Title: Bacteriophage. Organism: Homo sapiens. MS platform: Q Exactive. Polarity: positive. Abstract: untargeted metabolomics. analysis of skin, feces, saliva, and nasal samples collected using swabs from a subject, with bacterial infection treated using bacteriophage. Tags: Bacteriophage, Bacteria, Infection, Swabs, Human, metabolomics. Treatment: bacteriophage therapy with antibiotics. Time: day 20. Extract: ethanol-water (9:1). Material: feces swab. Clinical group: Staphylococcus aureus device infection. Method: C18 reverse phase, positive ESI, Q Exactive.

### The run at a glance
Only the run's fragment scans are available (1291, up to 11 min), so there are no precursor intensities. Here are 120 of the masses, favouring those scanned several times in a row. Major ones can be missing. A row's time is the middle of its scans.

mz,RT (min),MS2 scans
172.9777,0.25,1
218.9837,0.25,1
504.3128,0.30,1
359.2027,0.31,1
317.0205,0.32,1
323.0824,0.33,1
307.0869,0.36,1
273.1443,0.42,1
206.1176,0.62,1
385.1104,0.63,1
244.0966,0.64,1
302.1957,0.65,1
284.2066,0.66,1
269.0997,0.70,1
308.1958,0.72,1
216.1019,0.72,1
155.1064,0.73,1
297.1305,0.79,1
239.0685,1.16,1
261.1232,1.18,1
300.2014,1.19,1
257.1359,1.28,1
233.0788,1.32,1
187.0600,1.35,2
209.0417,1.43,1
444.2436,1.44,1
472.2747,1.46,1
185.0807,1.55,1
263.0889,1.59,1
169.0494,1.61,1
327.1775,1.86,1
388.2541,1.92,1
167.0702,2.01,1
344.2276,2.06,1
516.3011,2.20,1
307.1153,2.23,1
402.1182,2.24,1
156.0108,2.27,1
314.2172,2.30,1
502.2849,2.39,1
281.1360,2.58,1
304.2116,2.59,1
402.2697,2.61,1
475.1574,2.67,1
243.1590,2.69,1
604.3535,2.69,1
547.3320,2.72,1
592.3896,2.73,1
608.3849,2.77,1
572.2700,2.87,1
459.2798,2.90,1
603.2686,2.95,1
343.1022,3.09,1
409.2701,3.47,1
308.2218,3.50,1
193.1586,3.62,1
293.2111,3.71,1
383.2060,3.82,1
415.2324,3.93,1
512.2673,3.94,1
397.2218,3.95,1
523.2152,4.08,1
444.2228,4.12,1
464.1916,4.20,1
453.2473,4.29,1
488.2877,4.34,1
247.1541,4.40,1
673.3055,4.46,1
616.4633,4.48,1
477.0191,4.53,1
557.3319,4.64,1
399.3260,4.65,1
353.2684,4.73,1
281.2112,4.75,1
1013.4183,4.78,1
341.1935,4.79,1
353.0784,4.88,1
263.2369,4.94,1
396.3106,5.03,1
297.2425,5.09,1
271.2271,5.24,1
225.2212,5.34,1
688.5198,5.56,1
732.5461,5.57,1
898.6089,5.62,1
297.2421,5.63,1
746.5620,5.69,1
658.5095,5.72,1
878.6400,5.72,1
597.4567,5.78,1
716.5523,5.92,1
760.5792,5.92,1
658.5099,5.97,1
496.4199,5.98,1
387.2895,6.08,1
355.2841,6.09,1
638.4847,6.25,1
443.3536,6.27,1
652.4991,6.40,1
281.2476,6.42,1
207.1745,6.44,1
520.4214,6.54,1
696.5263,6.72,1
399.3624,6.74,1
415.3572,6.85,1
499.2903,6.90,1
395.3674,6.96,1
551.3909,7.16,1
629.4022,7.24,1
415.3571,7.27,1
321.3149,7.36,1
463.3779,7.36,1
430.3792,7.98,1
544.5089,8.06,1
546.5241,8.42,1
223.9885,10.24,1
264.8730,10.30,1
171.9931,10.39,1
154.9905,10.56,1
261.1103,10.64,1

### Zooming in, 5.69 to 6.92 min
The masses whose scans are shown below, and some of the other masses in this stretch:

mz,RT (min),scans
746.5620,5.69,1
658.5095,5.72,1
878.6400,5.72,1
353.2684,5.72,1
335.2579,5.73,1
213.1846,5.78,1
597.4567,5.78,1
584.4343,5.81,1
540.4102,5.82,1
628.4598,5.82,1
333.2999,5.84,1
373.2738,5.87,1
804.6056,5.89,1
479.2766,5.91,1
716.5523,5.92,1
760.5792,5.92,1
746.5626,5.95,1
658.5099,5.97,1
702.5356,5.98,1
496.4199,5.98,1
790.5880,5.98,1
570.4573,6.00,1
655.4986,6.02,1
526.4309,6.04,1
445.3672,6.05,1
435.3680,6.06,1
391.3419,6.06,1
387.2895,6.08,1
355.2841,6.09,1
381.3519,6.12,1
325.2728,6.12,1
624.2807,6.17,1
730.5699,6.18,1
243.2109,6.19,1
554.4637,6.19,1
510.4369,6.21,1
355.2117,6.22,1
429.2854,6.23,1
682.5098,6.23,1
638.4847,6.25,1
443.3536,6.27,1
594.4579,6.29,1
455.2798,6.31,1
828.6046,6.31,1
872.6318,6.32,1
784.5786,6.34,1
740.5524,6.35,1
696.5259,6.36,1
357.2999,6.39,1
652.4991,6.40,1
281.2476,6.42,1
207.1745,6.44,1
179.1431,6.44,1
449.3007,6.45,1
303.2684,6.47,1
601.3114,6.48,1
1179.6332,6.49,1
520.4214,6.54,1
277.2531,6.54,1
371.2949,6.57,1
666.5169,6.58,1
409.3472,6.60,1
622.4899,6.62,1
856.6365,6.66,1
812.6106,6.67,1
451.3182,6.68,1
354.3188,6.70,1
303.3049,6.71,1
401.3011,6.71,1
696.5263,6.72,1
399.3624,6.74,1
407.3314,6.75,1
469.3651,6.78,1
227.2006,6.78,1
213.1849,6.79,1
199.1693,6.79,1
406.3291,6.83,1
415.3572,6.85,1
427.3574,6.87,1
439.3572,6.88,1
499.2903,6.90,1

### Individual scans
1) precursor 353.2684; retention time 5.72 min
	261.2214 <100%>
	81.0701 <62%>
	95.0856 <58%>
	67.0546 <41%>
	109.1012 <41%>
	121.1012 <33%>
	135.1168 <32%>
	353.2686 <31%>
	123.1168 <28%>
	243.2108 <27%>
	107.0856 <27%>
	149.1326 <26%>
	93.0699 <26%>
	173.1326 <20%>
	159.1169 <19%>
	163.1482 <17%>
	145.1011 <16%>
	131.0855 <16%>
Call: [M+H]+ of MG 18:3, C21H36O4. (p = 0.93).
Assigned peaks: m/z 353.2686 C21H37O4+ (precursor); m/z 261.2214 C18H29O+ loss of C3H8O3; m/z 243.2108 C18H27+; m/z 173.1326 C13H17+; m/z 163.1482 C12H19+; m/z 159.1169 C12H15+; m/z 149.1326 C11H17+; m/z 145.1011 C11H13+; m/z 135.1168 C10H15+; m/z 131.0855 C10H11+; m/z 123.1168 C9H15+; m/z 121.1012 C9H13+; m/z 109.1012 C8H13+; m/z 107.0856 C8H11+; m/z 95.0856 C7H11+; m/z 93.0699 C7H9+; m/z 81.0701 C6H9+; m/z 67.0546 C5H7+

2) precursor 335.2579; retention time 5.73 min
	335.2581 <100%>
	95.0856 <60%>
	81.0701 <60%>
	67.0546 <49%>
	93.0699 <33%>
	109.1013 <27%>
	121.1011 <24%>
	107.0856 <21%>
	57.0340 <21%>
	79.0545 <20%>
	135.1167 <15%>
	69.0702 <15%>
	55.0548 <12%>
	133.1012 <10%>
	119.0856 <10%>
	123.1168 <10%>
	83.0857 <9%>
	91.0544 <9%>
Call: Elutes with scan 1, and together they fit one molecule, C21H36O4, as [M+H]+ there and [M+H-H2O]+ here. That would make the ion C21H35O3+.
Assigned peaks: m/z 335.2581 C21H35O3+ (precursor); m/z 135.1167 C10H15+; m/z 133.1012 C10H13+; m/z 123.1168 C9H15+; m/z 121.1011 C9H13+; m/z 119.0856 C9H11+; m/z 109.1013 C8H13+; m/z 107.0856 C8H11+; m/z 95.0856 C7H11+; m/z 93.0699 C7H9+; m/z 91.0544 C7H7+; m/z 83.0857 C6H11+; m/z 81.0701 C6H9+; m/z 79.0545 C6H7+; m/z 69.0702 C5H9+; m/z 67.0546 C5H7+; m/z 57.0340 C3H5O+; m/z 55.0548 C4H7+

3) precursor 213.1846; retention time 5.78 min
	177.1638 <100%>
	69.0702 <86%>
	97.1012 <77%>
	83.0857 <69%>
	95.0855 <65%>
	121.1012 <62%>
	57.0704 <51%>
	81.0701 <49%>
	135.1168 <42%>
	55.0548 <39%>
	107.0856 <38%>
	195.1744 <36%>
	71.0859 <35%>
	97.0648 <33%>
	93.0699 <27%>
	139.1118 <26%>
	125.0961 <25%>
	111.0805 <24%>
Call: The ion is C13H25O2+. (p = 1.00).
Possible structures (probability): 13-Hydroxytridecanoic acid, O=C(O)CCCCCCCCCCCCO as [M+H-H2O]+ (0.04); delta-Tridecalactone, CCCCCCCCC1CCCC(=O)O1 as [M+H]+ (0.04); 8-hydroxytridecanoic acid, CCCCCC(O)CCCCCCC(=O)O as [M+H-H2O]+ (0.03); not listed (0.89)
Assigned peaks: m/z 195.1744 C13H23O+ loss of H2O; m/z 177.1638 C13H21+ loss of 2 H2O; m/z 139.1118 C9H15O+ loss of C4H10O; m/z 135.1168 C10H15+; m/z 125.0961 C8H13O+ loss of C5H12O; m/z 111.0805 C7H11O+; m/z 107.0856 C8H11+; m/z 97.1012 C7H13+; m/z 97.0648 C6H9O+; m/z 95.0855 C7H11+; m/z 93.0699 C7H9+; m/z 83.0857 C6H11+; m/z 81.0701 C6H9+; m/z 71.0859 C5H11+; m/z 69.0702 C5H9+; m/z 57.0704 C4H9+; m/z 55.0548 C4H7+

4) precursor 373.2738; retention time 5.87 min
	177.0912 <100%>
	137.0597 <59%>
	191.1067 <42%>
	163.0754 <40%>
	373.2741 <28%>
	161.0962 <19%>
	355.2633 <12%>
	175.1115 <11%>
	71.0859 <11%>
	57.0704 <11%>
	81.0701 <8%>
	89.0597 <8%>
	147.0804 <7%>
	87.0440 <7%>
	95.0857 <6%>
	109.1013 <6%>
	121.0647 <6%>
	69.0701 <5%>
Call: The ion is C24H37O3+. (p = 0.99).
Assigned peaks: m/z 373.2741 C24H37O3+ (precursor); m/z 355.2633 C24H35O2+ loss of H2O; m/z 191.1067 C12H15O2+; m/z 177.0912 C11H13O2+; m/z 175.1115 C12H15O+; m/z 163.0754 C10H11O2+; m/z 161.0962 C11H13O+; m/z 147.0804 C10H11O+; m/z 137.0597 C8H9O2+; m/z 121.0647 C8H9O+; m/z 109.1013 C8H13+; m/z 95.0857 C7H11+; m/z 87.0440 C4H7O2+; m/z 81.0701 C6H9+; m/z 71.0859 C5H11+; m/z 69.0701 C5H9+; m/z 57.0704 C4H9+

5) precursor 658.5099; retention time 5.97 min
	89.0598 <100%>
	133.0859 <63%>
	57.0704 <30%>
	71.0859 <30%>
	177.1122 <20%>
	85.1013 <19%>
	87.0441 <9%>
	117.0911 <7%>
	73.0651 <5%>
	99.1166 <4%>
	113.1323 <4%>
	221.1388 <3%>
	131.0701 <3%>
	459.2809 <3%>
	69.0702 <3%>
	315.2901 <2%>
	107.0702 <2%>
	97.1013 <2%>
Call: [M+NH4]+ of C33H68O11; a weak lead is C13-Alcohol-10-ethoxylate, CCCCCCCCCCCCCOCCOCCOCCOCCOCCOCCOCCOCCOCCOCCO or something close to it. (p = 0.53).
Possible structures for C33H68O11 [M+NH4]+ (probability): C13-Alcohol-10-ethoxylate, CCCCCCCCCCCCCOCCOCCOCCOCCOCCOCCOCCOCCOCCOCCO (0.38); CC(C)CCCCCCCCCCOCCOCCOCCOCCOCCOCCOCCOCCOCCOCCO (0.04); not listed (0.58)
Assigned peaks: m/z 177.1122 C8H17O4+; m/z 133.0859 C6H13O3+; m/z 117.0911 C6H13O2+; m/z 99.1166 C7H15+; m/z 89.0598 C4H9O2+; m/z 87.0441 C4H7O2+; m/z 85.1013 C6H13+; m/z 73.0651 C4H9O+; m/z 71.0859 C5H11+; m/z 57.0704 C4H9+

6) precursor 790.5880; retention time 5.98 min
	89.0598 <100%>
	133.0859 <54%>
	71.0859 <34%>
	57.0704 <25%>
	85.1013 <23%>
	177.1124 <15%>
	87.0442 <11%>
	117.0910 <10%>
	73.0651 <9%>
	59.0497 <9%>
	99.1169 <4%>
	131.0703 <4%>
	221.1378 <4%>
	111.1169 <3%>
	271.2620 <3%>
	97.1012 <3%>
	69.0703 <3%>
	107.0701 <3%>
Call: Likely formula C39H80O14 ([M+NH4]+, ion C39H84NO14+). (p = 0.89).
Possible structures for C39H80O14 [M+NH4]+ (probability): CCCCCCCCCCCCCOCCOCCOCCOCCOCCOCCOCCOCCOCCOCCOCCOCCOCCO (0.26); CC(C)CCCCCCCCCCOCCOCCOCCOCCOCCOCCOCCOCCOCCOCCOCCOCCOCCO (0.05); not listed (0.69)
Assigned peaks: m/z 177.1124 C8H17O4+; m/z 133.0859 C6H13O3+; m/z 131.0703 C6H11O3+; m/z 117.0910 C6H13O2+; m/z 99.1169 C7H15+; m/z 89.0598 C4H9O2+; m/z 87.0442 C4H7O2+; m/z 85.1013 C6H13+; m/z 73.0651 C4H9O+; m/z 71.0859 C5H11+; m/z 59.0497 C3H7O+; m/z 57.0704 C4H9+

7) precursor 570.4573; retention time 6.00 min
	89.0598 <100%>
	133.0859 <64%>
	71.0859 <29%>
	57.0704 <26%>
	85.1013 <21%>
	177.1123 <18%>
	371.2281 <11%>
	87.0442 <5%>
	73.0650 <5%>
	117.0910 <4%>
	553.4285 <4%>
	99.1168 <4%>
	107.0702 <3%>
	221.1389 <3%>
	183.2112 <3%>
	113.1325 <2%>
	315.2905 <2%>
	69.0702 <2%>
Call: [M+NH4]+ of C29H60O9; a weak lead is CCCCCCCCCCCCCOCCOCCOCCOCCOCCOCCOCCOCCO or something close to it. (p = 0.52).
Possible structures for C29H60O9 [M+NH4]+ (probability): CCCCCCCCCCCCCOCCOCCOCCOCCOCCOCCOCCOCCO (0.41); CC(C)CCCCCCCCCCOCCOCCOCCOCCOCCOCCOCCOCCO (0.10); not listed (0.49)
Assigned peaks: m/z 371.2281 C16H35O9+; m/z 177.1123 C8H17O4+; m/z 133.0859 C6H13O3+; m/z 117.0910 C6H13O2+; m/z 89.0598 C4H9O2+; m/z 87.0442 C4H7O2+; m/z 85.1013 C6H13+; m/z 73.0650 C4H9O+; m/z 71.0859 C5H11+; m/z 57.0704 C4H9+

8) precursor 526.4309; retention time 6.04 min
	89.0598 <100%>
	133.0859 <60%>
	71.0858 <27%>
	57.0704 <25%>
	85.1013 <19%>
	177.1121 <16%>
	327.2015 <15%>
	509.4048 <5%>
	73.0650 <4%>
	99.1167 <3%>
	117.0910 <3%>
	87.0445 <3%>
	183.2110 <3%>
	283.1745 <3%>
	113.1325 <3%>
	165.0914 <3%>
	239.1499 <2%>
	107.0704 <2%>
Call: [M+NH4]+ of C27H56O8; a weak lead is CCCCCCCCCCCCCOCCOCCOCCOCCOCCOCCOCCO or something close to it. (p = 0.69).
Assigned peaks: m/z 509.4048 C27H57O8+ loss of NH3; m/z 327.2015 C14H31O8+; m/z 85.1013 C6H13+; m/z 71.0858 C5H11+; m/z 57.0704 C4H9+

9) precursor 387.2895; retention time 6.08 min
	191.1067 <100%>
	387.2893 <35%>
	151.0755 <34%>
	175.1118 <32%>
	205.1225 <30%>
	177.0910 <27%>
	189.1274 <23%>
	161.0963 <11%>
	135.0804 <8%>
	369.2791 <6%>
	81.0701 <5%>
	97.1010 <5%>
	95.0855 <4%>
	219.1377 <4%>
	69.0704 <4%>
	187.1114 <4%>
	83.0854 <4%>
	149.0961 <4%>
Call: Ion formula probably C25H39O3+. (p = 0.89).
Assigned peaks: m/z 387.2893 C25H39O3+ (precursor); m/z 369.2791 C25H37O2+ loss of H2O; m/z 219.1377 C14H19O2+; m/z 205.1225 C13H17O2+; m/z 191.1067 C12H15O2+; m/z 189.1274 C13H17O+; m/z 177.0910 C11H13O2+; m/z 175.1118 C12H15O+; m/z 161.0963 C11H13O+; m/z 151.0755 C9H11O2+; m/z 135.0804 C9H11O+; m/z 97.1010 C7H13+; m/z 95.0855 C7H11+; m/z 81.0701 C6H9+; m/z 69.0704 C5H9+

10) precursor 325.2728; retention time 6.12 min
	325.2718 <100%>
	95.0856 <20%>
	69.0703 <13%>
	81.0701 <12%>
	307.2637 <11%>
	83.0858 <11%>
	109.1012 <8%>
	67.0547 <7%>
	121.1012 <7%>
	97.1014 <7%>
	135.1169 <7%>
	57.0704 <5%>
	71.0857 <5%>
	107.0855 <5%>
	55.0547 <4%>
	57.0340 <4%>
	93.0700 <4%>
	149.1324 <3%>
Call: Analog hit: FA 16:1 | [M+H]+ | delta +70.0419 | +C4H6O. Formula C20H36O3, [M+H]+.
Assigned peaks: m/z 325.2718 C20H37O3+ (precursor); m/z 307.2637 C20H35O2+ loss of H2O; m/z 149.1324 C11H17+; m/z 135.1169 C10H15+; m/z 121.1012 C9H13+; m/z 109.1012 C8H13+; m/z 107.0855 C8H11+; m/z 97.1014 C7H13+; m/z 95.0856 C7H11+; m/z 93.0700 C7H9+; m/z 83.0858 C6H11+; m/z 81.0701 C6H9+; m/z 71.0857 C5H11+; m/z 69.0703 C5H9+; m/z 67.0547 C5H7+; m/z 57.0704 C4H9+; m/z 57.0340 C3H5O+; m/z 55.0547 C4H7+

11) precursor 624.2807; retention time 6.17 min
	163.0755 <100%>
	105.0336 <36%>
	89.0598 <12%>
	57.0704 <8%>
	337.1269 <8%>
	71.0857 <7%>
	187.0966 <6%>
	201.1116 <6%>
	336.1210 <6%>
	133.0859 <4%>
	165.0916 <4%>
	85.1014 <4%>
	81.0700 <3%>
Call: Ion formula probably C34H42NO10+. (p = 0.51).
Assigned peaks: m/z 201.1116 C10H17O4+; m/z 187.0966 C9H15O4+; m/z 163.0755 C10H11O2+; m/z 105.0336 C7H5O+; m/z 71.0857 C5H11+; m/z 57.0704 C4H9+

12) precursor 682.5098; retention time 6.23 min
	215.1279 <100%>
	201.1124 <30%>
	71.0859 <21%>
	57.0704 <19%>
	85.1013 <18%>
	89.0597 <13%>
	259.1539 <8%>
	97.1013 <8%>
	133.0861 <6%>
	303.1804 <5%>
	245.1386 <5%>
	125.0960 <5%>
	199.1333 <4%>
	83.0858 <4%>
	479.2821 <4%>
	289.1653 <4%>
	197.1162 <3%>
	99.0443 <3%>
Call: Likely formula C35H68O11 ([M+NH4]+, ion C35H72NO11+). (p = 0.82).
Assigned peaks: m/z 303.1804 C15H27O6+; m/z 259.1539 C13H23O5+; m/z 245.1386 C12H21O5+; m/z 215.1279 C11H19O4+; m/z 201.1124 C10H17O4+; m/z 199.1333 C11H19O3+; m/z 133.0861 C6H13O3+; m/z 125.0960 C8H13O+; m/z 97.1013 C7H13+; m/z 89.0597 C4H9O2+; m/z 85.1013 C6H13+; m/z 71.0859 C5H11+; m/z 57.0704 C4H9+

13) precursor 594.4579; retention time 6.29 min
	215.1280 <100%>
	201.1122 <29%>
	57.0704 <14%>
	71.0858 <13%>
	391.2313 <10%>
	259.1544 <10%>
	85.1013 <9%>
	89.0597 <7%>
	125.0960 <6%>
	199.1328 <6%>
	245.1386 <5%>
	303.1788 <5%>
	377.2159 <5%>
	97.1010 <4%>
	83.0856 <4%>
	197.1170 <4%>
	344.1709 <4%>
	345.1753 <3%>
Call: Likely formula C31H60O9 ([M+NH4]+, ion C31H64NO9+). (p = 0.85).
Assigned peaks: m/z 259.1544 C13H23O5+; m/z 245.1386 C12H21O5+; m/z 215.1280 C11H19O4+; m/z 201.1122 C10H17O4+; m/z 199.1328 C11H19O3+; m/z 125.0960 C8H13O+; m/z 97.1010 C7H13+; m/z 85.1013 C6H13+; m/z 71.0858 C5H11+; m/z 57.0704 C4H9+

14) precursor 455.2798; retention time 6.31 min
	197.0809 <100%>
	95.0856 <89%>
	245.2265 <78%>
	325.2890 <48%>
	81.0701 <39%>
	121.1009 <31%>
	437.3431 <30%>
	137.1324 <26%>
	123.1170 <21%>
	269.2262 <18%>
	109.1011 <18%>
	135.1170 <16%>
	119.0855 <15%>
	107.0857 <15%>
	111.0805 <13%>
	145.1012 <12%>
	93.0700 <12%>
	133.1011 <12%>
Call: Tentative formulas, best first: C28H39O5+ 0.55. Assuming C28H39O5+: fragment formulas: 325.2890 C24H37+, 269.2262 C20H29+, 245.2265 C18H29+, 197.0809 C10H13O4+, 145.1012 C11H13+, 137.1324 C10H17+, 135.1170 C10H15+, 133.1011 C10H13+, 123.1170 C9H15+, 121.1009 C9H13+, 119.0855 C9H11+, 111.0805 C7H11O+, 109.1011 C8H13+, 107.0857 C8H11+, 95.0856 C7H11+, 93.0700 C7H9+, 81.0701 C6H9+. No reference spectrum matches.

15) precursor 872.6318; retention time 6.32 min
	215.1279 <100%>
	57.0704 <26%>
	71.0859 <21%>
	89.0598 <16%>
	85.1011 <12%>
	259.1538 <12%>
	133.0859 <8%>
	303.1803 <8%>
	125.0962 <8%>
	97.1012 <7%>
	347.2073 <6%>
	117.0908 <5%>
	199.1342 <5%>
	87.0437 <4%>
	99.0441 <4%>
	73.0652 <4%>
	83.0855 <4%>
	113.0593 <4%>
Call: Small ions: 133.0859 C6H13O3+, 125.0962 C8H13O+, 117.0908 C6H13O2+, 97.1012 C7H13+, 89.0598 C4H9O2+, 85.1011 C6H13+, 71.0859 C5H11+, 57.0704 C4H9+. Commonly read as 89.0598 (polyethylene glycol unit), though other structures fit. No confident formula. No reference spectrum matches.

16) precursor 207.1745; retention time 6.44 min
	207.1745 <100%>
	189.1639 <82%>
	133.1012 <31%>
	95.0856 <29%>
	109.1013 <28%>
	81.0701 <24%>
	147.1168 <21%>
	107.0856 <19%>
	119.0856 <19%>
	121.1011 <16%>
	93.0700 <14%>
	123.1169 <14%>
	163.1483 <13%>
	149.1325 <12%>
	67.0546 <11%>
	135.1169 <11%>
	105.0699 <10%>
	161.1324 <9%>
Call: The ion is C14H23O+. (p = 1.00).
Assigned peaks: m/z 207.1745 C14H23O+ (precursor); m/z 189.1639 C14H21+ loss of H2O; m/z 163.1483 C12H19+ loss of C2H4O; m/z 161.1324 C12H17+ loss of C2H6O; m/z 149.1325 C11H17+ loss of C3H6O; m/z 147.1168 C11H15+ loss of C3H8O; m/z 135.1169 C10H15+ loss of C4H8O; m/z 133.1012 C10H13+ loss of C4H10O; m/z 123.1169 C9H15+ loss of C5H8O; m/z 121.1011 C9H13+ loss of C5H10O; m/z 119.0856 C9H11+ loss of C5H12O; m/z 109.1013 C8H13+ loss of C6H10O; m/z 107.0856 C8H11+; m/z 105.0699 C8H9+; m/z 95.0856 C7H11+; m/z 93.0700 C7H9+; m/z 81.0701 C6H9+; m/z 67.0546 C5H7+

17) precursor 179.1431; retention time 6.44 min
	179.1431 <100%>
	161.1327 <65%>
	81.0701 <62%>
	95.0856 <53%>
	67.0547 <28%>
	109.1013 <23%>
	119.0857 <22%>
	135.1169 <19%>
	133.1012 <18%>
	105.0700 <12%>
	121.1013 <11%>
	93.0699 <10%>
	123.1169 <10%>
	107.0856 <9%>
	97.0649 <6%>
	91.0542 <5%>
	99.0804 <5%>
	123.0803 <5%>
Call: The ion is C12H19O+. (p = 1.00).
Assigned peaks: m/z 179.1431 C12H19O+ (precursor); m/z 161.1327 C12H17+ loss of H2O; m/z 135.1169 C10H15+ loss of C2H4O; m/z 133.1012 C10H13+ loss of C2H6O; m/z 123.1169 C9H15+ loss of C3H4O; m/z 123.0803 C8H11O+ loss of C4H8; m/z 121.1013 C9H13+ loss of C3H6O; m/z 119.0857 C9H11+ loss of C3H8O; m/z 109.1013 C8H13+ loss of C4H6O; m/z 107.0856 C8H11+ loss of C4H8O; m/z 105.0700 C8H9+ loss of C4H10O; m/z 99.0804 C6H11O+ loss of C6H8; m/z 97.0649 C6H9O+ loss of C6H10; m/z 95.0856 C7H11+ loss of C5H8O; m/z 93.0699 C7H9+ loss of C5H10O; m/z 91.0542 C7H7+ loss of C5H12O; m/z 81.0701 C6H9+ loss of C6H10O; m/z 67.0547 C5H7+

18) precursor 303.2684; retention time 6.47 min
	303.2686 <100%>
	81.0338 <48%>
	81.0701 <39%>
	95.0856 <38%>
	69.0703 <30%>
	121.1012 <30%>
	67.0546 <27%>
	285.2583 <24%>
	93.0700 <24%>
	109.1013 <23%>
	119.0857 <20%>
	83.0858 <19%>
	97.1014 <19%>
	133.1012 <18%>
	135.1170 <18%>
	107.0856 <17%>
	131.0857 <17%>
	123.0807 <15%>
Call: The ion is C21H35O+. (p = 1.00).
Possible structures for C21H34O [M+H]+ (probability): 2-[(8Z,11Z)-heptadeca-8,11-dienyl]furan, CCCCCC=CCC=CCCCCCCCc1ccco1 (0.11); not listed (0.89)
Assigned peaks: m/z 303.2686 C21H35O+ (precursor); m/z 285.2583 C21H33+ loss of H2O; m/z 135.1170 C10H15+; m/z 133.1012 C10H13+; m/z 131.0857 C10H11+; m/z 123.0807 C8H11O+; m/z 121.1012 C9H13+; m/z 119.0857 C9H11+; m/z 109.1013 C8H13+; m/z 107.0856 C8H11+; m/z 97.1014 C7H13+; m/z 95.0856 C7H11+; m/z 93.0700 C7H9+; m/z 83.0858 C6H11+; m/z 81.0701 C6H9+; m/z 81.0338 C5H5O+; m/z 69.0703 C5H9+; m/z 67.0546 C5H7+

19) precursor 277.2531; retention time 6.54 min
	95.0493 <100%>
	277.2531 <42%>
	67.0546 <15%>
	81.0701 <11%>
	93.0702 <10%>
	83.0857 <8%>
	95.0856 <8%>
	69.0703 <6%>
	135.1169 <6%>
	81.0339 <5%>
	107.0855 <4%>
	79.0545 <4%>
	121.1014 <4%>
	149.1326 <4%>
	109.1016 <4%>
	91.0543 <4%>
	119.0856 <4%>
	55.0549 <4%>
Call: The ion is C19H33O+. (p = 1.00).
Possible structures (probability): 1-(furan-2-yl)pentadecan-1-ol, CCCCCCCCCCCCCCC(O)c1ccco1 as [M+H-H2O]+ (0.08); 2-[(E)-pentadec-1-enyl]furan, CCCCCCCCCCCCCC=Cc1ccco1 as [M+H]+ (0.06); not listed (0.86)
Assigned peaks: m/z 277.2531 C19H33O+ (precursor); m/z 149.1326 C11H17+; m/z 135.1169 C10H15+; m/z 121.1014 C9H13+; m/z 107.0855 C8H11+; m/z 95.0856 C7H11+; m/z 95.0493 C6H7O+; m/z 93.0702 C7H9+; m/z 83.0857 C6H11+; m/z 81.0701 C6H9+; m/z 81.0339 C5H5O+; m/z 79.0545 C6H7+; m/z 69.0703 C5H9+; m/z 67.0546 C5H7+

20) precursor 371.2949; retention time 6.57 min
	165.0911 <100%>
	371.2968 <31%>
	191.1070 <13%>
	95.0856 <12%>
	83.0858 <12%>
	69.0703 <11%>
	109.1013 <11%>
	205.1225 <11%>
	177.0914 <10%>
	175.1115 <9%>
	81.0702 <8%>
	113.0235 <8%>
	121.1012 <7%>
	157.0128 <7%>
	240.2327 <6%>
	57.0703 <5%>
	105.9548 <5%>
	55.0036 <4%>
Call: The ion is C25H39O2+. (p = 0.98).
Possible structures (probability): CC(=O)C(C)CCCC(C)CCCC1(C)CCc2c(C)c(O)c(C)c(C)c2O1 as [M+H-H2O]+ (0.07); CCC(C)=CCCC(C)=CCCC1(C)CCc2c(C)c(O)c(C)c(C)c2O1 as [M+H]+ (in silico) (0.05); not listed (0.88)
Assigned peaks: m/z 371.2968 C25H39O2+ (precursor); m/z 205.1225 C13H17O2+; m/z 191.1070 C12H15O2+; m/z 177.0914 C11H13O2+; m/z 175.1115 C12H15O+; m/z 165.0911 C10H13O2+; m/z 121.1012 C9H13+; m/z 109.1013 C8H13+; m/z 95.0856 C7H11+; m/z 83.0858 C6H11+; m/z 81.0702 C6H9+; m/z 69.0703 C5H9+; m/z 57.0703 C4H9+

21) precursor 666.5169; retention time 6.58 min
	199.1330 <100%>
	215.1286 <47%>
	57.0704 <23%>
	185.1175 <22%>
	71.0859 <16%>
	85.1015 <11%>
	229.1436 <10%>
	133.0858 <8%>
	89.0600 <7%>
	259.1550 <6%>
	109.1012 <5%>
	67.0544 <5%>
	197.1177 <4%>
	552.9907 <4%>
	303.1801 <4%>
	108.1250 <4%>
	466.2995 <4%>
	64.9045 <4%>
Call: Small ions: 133.0858 C6H13O3+, 109.1012 C8H13+, 89.0600 C4H9O2+, 85.1015 C6H13+, 71.0859 C5H11+, 57.0704 C4H9+. Tentative formulas, best first: C35H72NO10+ 0.17; C34H73N3O7P+ 0.11. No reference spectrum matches.

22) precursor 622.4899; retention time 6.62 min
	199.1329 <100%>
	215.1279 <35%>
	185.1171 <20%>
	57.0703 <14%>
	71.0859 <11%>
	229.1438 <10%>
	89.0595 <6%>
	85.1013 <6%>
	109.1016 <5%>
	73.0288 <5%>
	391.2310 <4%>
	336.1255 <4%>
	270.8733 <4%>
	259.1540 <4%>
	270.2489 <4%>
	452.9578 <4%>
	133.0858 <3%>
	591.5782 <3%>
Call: Small ions: 109.1016 C8H13+, 89.0595 C4H9O2+, 85.1013 C6H13+, 71.0859 C5H11+, 57.0703 C4H9+. Tentative formulas, best first: C33H68NO9+ 0.30. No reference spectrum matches.

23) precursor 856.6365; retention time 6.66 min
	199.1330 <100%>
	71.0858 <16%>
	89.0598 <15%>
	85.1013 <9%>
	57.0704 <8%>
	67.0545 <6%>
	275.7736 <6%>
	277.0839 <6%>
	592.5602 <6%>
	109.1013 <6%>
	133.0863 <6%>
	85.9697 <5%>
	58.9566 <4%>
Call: Small ions: 133.0863 C6H13O3+, 109.1013 C8H13+, 89.0598 C4H9O2+, 85.1013 C6H13+, 71.0858 C5H11+, 67.0545 C5H7+, 57.0704 C4H9+. No confident formula. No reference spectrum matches.

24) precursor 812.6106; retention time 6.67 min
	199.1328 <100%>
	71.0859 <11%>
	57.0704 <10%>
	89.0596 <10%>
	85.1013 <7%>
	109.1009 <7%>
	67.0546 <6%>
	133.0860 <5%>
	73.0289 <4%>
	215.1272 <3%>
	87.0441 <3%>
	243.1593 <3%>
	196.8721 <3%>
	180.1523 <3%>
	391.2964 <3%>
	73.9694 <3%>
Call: Small ions: 133.0860 C6H13O3+, 109.1009 C8H13+, 89.0596 C4H9O2+, 85.1013 C6H13+, 71.0859 C5H11+, 67.0546 C5H7+, 57.0704 C4H9+. No confident formula. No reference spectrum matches.

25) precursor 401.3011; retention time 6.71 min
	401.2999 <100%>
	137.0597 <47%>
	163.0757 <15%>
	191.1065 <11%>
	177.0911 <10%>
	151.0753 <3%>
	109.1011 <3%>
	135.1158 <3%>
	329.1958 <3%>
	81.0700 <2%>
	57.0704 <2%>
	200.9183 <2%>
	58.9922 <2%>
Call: Small ions: 137.0597 C8H9O2+, 109.1011 C8H13+, 81.0700 C6H9+. No confident formula. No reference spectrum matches.

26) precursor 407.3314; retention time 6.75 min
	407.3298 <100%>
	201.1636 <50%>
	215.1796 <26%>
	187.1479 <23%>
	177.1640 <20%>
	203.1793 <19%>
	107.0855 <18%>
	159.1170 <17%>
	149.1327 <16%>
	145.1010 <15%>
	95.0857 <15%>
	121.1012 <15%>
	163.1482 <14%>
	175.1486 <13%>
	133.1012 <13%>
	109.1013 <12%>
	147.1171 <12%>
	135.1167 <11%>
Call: The ion is C29H43O+. (p = 0.97).
Assigned peaks: m/z 407.3298 C29H43O+ (precursor); m/z 215.1796 C16H23+; m/z 203.1793 C15H23+; m/z 201.1636 C15H21+; m/z 187.1479 C14H19+; m/z 177.1640 C13H21+; m/z 175.1486 C13H19+; m/z 163.1482 C12H19+; m/z 159.1170 C12H15+; m/z 149.1327 C11H17+; m/z 147.1171 C11H15+; m/z 145.1010 C11H13+; m/z 135.1167 C10H15+; m/z 133.1012 C10H13+; m/z 121.1012 C9H13+; m/z 109.1013 C8H13+; m/z 107.0855 C8H11+; m/z 95.0857 C7H11+

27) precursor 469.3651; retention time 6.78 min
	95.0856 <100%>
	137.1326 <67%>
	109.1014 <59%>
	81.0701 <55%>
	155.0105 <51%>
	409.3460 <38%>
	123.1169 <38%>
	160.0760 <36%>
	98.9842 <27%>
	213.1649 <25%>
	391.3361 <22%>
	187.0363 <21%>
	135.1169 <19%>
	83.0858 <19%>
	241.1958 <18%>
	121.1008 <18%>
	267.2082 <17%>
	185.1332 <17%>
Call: Small ions: 137.1326 C10H17+, 135.1169 C10H15+, 123.1169 C9H15+, 121.1008 C9H13+, 109.1014 C8H13+, 95.0856 C7H11+, 83.0858 C6H11+, 81.0701 C6H9+. Tentative formulas, best first: C29H50NaO3+ 0.09. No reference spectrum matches.

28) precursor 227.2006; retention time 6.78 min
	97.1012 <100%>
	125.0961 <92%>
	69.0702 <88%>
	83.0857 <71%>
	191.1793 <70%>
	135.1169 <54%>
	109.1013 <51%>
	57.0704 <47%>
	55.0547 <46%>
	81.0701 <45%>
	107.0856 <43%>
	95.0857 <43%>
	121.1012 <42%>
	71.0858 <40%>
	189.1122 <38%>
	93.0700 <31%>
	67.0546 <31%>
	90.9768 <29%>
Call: The ion is C14H27O2+. (p = 1.00).
Assigned peaks: m/z 191.1793 C14H23+ loss of 2 H2O; m/z 125.0961 C8H13O+; m/z 121.1012 C9H13+; m/z 109.1013 C8H13+; m/z 107.0856 C8H11+; m/z 97.1012 C7H13+; m/z 95.0857 C7H11+; m/z 93.0700 C7H9+; m/z 83.0857 C6H11+; m/z 81.0701 C6H9+; m/z 71.0858 C5H11+; m/z 69.0702 C5H9+; m/z 67.0546 C5H7+; m/z 57.0704 C4H9+; m/z 55.0547 C4H7+

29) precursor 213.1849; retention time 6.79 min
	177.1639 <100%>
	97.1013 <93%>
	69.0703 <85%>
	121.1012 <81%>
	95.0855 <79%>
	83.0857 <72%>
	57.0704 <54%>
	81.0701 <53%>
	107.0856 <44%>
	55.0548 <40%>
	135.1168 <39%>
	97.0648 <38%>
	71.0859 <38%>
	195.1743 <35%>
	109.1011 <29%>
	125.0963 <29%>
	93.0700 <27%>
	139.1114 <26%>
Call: The ion is C13H25O2+. (p = 1.00).
Possible structures (probability): 13-Hydroxytridecanoic acid, O=C(O)CCCCCCCCCCCCO as [M+H-H2O]+ (0.04); delta-Tridecalactone, CCCCCCCCC1CCCC(=O)O1 as [M+H]+ (0.04); 8-hydroxytridecanoic acid, CCCCCC(O)CCCCCCC(=O)O as [M+H-H2O]+ (0.03); not listed (0.89)
Assigned peaks: m/z 195.1743 C13H23O+ loss of H2O; m/z 177.1639 C13H21+ loss of 2 H2O; m/z 139.1114 C9H15O+ loss of C4H10O; m/z 135.1168 C10H15+; m/z 125.0963 C8H13O+ loss of C5H12O; m/z 109.1011 C8H13+; m/z 107.0856 C8H11+; m/z 97.1013 C7H13+; m/z 97.0648 C6H9O+; m/z 95.0855 C7H11+; m/z 93.0700 C7H9+; m/z 83.0857 C6H11+; m/z 81.0701 C6H9+; m/z 71.0859 C5H11+; m/z 69.0703 C5H9+; m/z 57.0704 C4H9+; m/z 55.0548 C4H7+

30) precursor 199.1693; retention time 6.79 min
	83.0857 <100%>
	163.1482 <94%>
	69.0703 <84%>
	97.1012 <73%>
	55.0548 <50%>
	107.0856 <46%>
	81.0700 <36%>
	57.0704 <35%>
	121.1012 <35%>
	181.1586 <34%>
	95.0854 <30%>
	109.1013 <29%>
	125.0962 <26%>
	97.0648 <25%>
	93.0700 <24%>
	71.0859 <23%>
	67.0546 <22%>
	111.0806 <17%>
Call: The ion is C12H23O2+. (p = 1.00).
Assigned peaks: m/z 181.1586 C12H21O+ loss of H2O; m/z 163.1482 C12H19+ loss of 2 H2O; m/z 125.0962 C8H13O+ loss of C4H10O; m/z 121.1012 C9H13+; m/z 111.0806 C7H11O+ loss of C5H12O; m/z 109.1013 C8H13+ loss of C4H10O2; m/z 107.0856 C8H11+; m/z 97.1012 C7H13+; m/z 97.0648 C6H9O+; m/z 95.0854 C7H11+; m/z 93.0700 C7H9+; m/z 83.0857 C6H11+; m/z 81.0700 C6H9+; m/z 71.0859 C5H11+; m/z 69.0703 C5H9+; m/z 67.0546 C5H7+; m/z 57.0704 C4H9+; m/z 55.0548 C4H7+

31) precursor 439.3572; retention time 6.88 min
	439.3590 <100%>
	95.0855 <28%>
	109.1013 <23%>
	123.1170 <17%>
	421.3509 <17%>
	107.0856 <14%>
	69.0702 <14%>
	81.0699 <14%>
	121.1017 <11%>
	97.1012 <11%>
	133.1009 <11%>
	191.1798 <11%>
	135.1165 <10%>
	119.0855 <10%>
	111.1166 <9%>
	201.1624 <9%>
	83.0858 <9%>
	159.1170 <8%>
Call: The ion is C30H47O2+. (p = 1.00).
Assigned peaks: m/z 439.3590 C30H47O2+ (precursor); m/z 191.1798 C14H23+; m/z 159.1170 C12H15+; m/z 135.1165 C10H15+; m/z 133.1009 C10H13+; m/z 123.1170 C9H15+; m/z 121.1017 C9H13+; m/z 119.0855 C9H11+; m/z 111.1166 C8H15+; m/z 109.1013 C8H13+; m/z 107.0856 C8H11+; m/z 97.1012 C7H13+; m/z 95.0855 C7H11+; m/z 83.0858 C6H11+; m/z 81.0699 C6H9+; m/z 69.0702 C5H9+

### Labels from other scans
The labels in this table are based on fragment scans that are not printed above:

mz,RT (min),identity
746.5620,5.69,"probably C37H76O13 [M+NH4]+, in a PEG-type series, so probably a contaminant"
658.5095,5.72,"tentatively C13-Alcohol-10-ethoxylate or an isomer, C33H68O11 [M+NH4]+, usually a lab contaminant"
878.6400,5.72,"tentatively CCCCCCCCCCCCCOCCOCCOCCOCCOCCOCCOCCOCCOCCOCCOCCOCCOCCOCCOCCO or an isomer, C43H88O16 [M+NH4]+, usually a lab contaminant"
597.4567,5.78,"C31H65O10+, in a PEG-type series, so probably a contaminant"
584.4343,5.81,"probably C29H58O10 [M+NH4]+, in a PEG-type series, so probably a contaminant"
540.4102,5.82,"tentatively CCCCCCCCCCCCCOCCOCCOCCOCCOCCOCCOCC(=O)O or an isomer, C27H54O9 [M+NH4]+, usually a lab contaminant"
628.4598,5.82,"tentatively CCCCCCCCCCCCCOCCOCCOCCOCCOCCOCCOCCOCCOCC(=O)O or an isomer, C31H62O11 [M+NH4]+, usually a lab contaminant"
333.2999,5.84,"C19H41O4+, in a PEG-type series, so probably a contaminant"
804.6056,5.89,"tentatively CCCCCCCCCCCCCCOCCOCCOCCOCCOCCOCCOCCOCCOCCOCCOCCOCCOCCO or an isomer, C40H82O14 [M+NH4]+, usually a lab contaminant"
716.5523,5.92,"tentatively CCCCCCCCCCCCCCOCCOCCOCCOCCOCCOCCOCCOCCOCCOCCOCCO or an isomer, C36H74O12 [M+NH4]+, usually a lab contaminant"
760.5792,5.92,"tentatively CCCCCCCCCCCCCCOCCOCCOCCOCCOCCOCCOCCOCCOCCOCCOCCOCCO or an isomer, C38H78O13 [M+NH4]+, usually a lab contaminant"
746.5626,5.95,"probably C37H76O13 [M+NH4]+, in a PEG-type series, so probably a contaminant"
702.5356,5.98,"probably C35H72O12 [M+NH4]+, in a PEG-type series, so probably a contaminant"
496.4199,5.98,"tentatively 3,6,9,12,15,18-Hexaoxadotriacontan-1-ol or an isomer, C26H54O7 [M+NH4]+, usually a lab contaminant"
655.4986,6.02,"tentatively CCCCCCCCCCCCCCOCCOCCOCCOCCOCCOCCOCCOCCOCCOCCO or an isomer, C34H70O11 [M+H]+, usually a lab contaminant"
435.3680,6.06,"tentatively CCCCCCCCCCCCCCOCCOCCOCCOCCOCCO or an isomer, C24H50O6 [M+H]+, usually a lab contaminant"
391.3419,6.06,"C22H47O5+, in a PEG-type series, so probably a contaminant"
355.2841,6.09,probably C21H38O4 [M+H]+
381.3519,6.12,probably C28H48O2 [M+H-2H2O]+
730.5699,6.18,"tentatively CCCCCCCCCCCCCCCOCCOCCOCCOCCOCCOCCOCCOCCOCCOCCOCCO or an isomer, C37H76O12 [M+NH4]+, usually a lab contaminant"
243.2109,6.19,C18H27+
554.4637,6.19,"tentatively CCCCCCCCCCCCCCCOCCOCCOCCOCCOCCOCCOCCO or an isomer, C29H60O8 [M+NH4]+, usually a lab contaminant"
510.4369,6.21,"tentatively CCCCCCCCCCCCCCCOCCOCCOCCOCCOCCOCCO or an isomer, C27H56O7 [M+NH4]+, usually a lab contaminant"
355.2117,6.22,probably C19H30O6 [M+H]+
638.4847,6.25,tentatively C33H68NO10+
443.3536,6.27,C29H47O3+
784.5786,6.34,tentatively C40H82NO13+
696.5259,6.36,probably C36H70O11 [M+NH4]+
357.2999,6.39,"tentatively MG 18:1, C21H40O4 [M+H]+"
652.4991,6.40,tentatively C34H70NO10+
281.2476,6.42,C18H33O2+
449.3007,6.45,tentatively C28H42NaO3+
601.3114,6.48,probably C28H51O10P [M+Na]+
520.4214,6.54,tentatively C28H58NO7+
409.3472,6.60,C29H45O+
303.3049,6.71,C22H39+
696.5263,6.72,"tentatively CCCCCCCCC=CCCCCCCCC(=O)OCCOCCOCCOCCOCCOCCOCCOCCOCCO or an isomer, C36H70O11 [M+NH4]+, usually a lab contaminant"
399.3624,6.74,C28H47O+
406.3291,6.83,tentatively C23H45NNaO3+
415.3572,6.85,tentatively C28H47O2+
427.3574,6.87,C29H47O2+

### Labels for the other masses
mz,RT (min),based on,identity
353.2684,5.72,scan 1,"MG 18:3, C21H36O4 [M+H]+"
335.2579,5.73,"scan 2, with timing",probably [M+H-H2O]+ of the molecule that gives 353.2684 (MG 18:3)
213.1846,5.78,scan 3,C13H25O2+
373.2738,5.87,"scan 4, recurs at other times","C24H37O3+ (perhaps background, or a peak's tail)"
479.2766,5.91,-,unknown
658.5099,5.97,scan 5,"tentatively C13-Alcohol-10-ethoxylate or an isomer, C33H68O11 [M+NH4]+, usually a lab contaminant"
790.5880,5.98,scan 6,"probably C39H80O14 [M+NH4]+, in a PEG-type series, so probably a contaminant"
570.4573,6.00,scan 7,"tentatively CCCCCCCCCCCCCOCCOCCOCCOCCOCCOCCOCCOCCO or an isomer, C29H60O9 [M+NH4]+, usually a lab contaminant"
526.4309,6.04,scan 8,"tentatively CCCCCCCCCCCCCOCCOCCOCCOCCOCCOCCOCCO or an isomer, C27H56O8 [M+NH4]+, usually a lab contaminant"
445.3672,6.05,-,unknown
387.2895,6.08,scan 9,tentatively C25H39O3+
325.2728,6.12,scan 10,probably C20H36O3 [M+H]+
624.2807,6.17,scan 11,tentatively C34H42NO10+
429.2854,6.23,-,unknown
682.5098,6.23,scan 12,probably C35H68O11 [M+NH4]+
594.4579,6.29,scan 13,probably C31H60O9 [M+NH4]+
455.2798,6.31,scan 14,unknown
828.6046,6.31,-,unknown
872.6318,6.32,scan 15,unknown
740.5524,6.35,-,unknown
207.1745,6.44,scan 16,C14H23O+
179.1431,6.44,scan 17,C12H19O+
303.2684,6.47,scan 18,C21H35O+
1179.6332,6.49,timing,probably [2M+Na]+ of the molecule that gives 601.3114 (C28H51O10P)
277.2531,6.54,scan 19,C19H33O+
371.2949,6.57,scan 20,C25H39O2+
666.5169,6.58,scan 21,unknown
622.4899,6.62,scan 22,unknown
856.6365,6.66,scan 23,unknown
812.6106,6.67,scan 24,unknown
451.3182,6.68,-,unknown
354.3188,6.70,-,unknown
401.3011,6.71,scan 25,unknown
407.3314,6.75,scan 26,C29H43O+
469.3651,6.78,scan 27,unknown
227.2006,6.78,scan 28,C14H27O2+
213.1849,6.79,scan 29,C13H25O2+
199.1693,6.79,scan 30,C12H23O2+
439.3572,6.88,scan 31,C30H47O2+
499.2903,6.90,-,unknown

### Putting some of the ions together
- At 5.72 min, 2 masses probably come from one molecule, MG 18:3 (C21H36O4): 353.2684 [M+H]+ and 335.2579 [M+H-H2O]+.
- At 6.48 min, 2 masses probably come from one molecule, C28H51O10P: 601.3114 [M+Na]+ and 1179.6332 [2M+Na]+.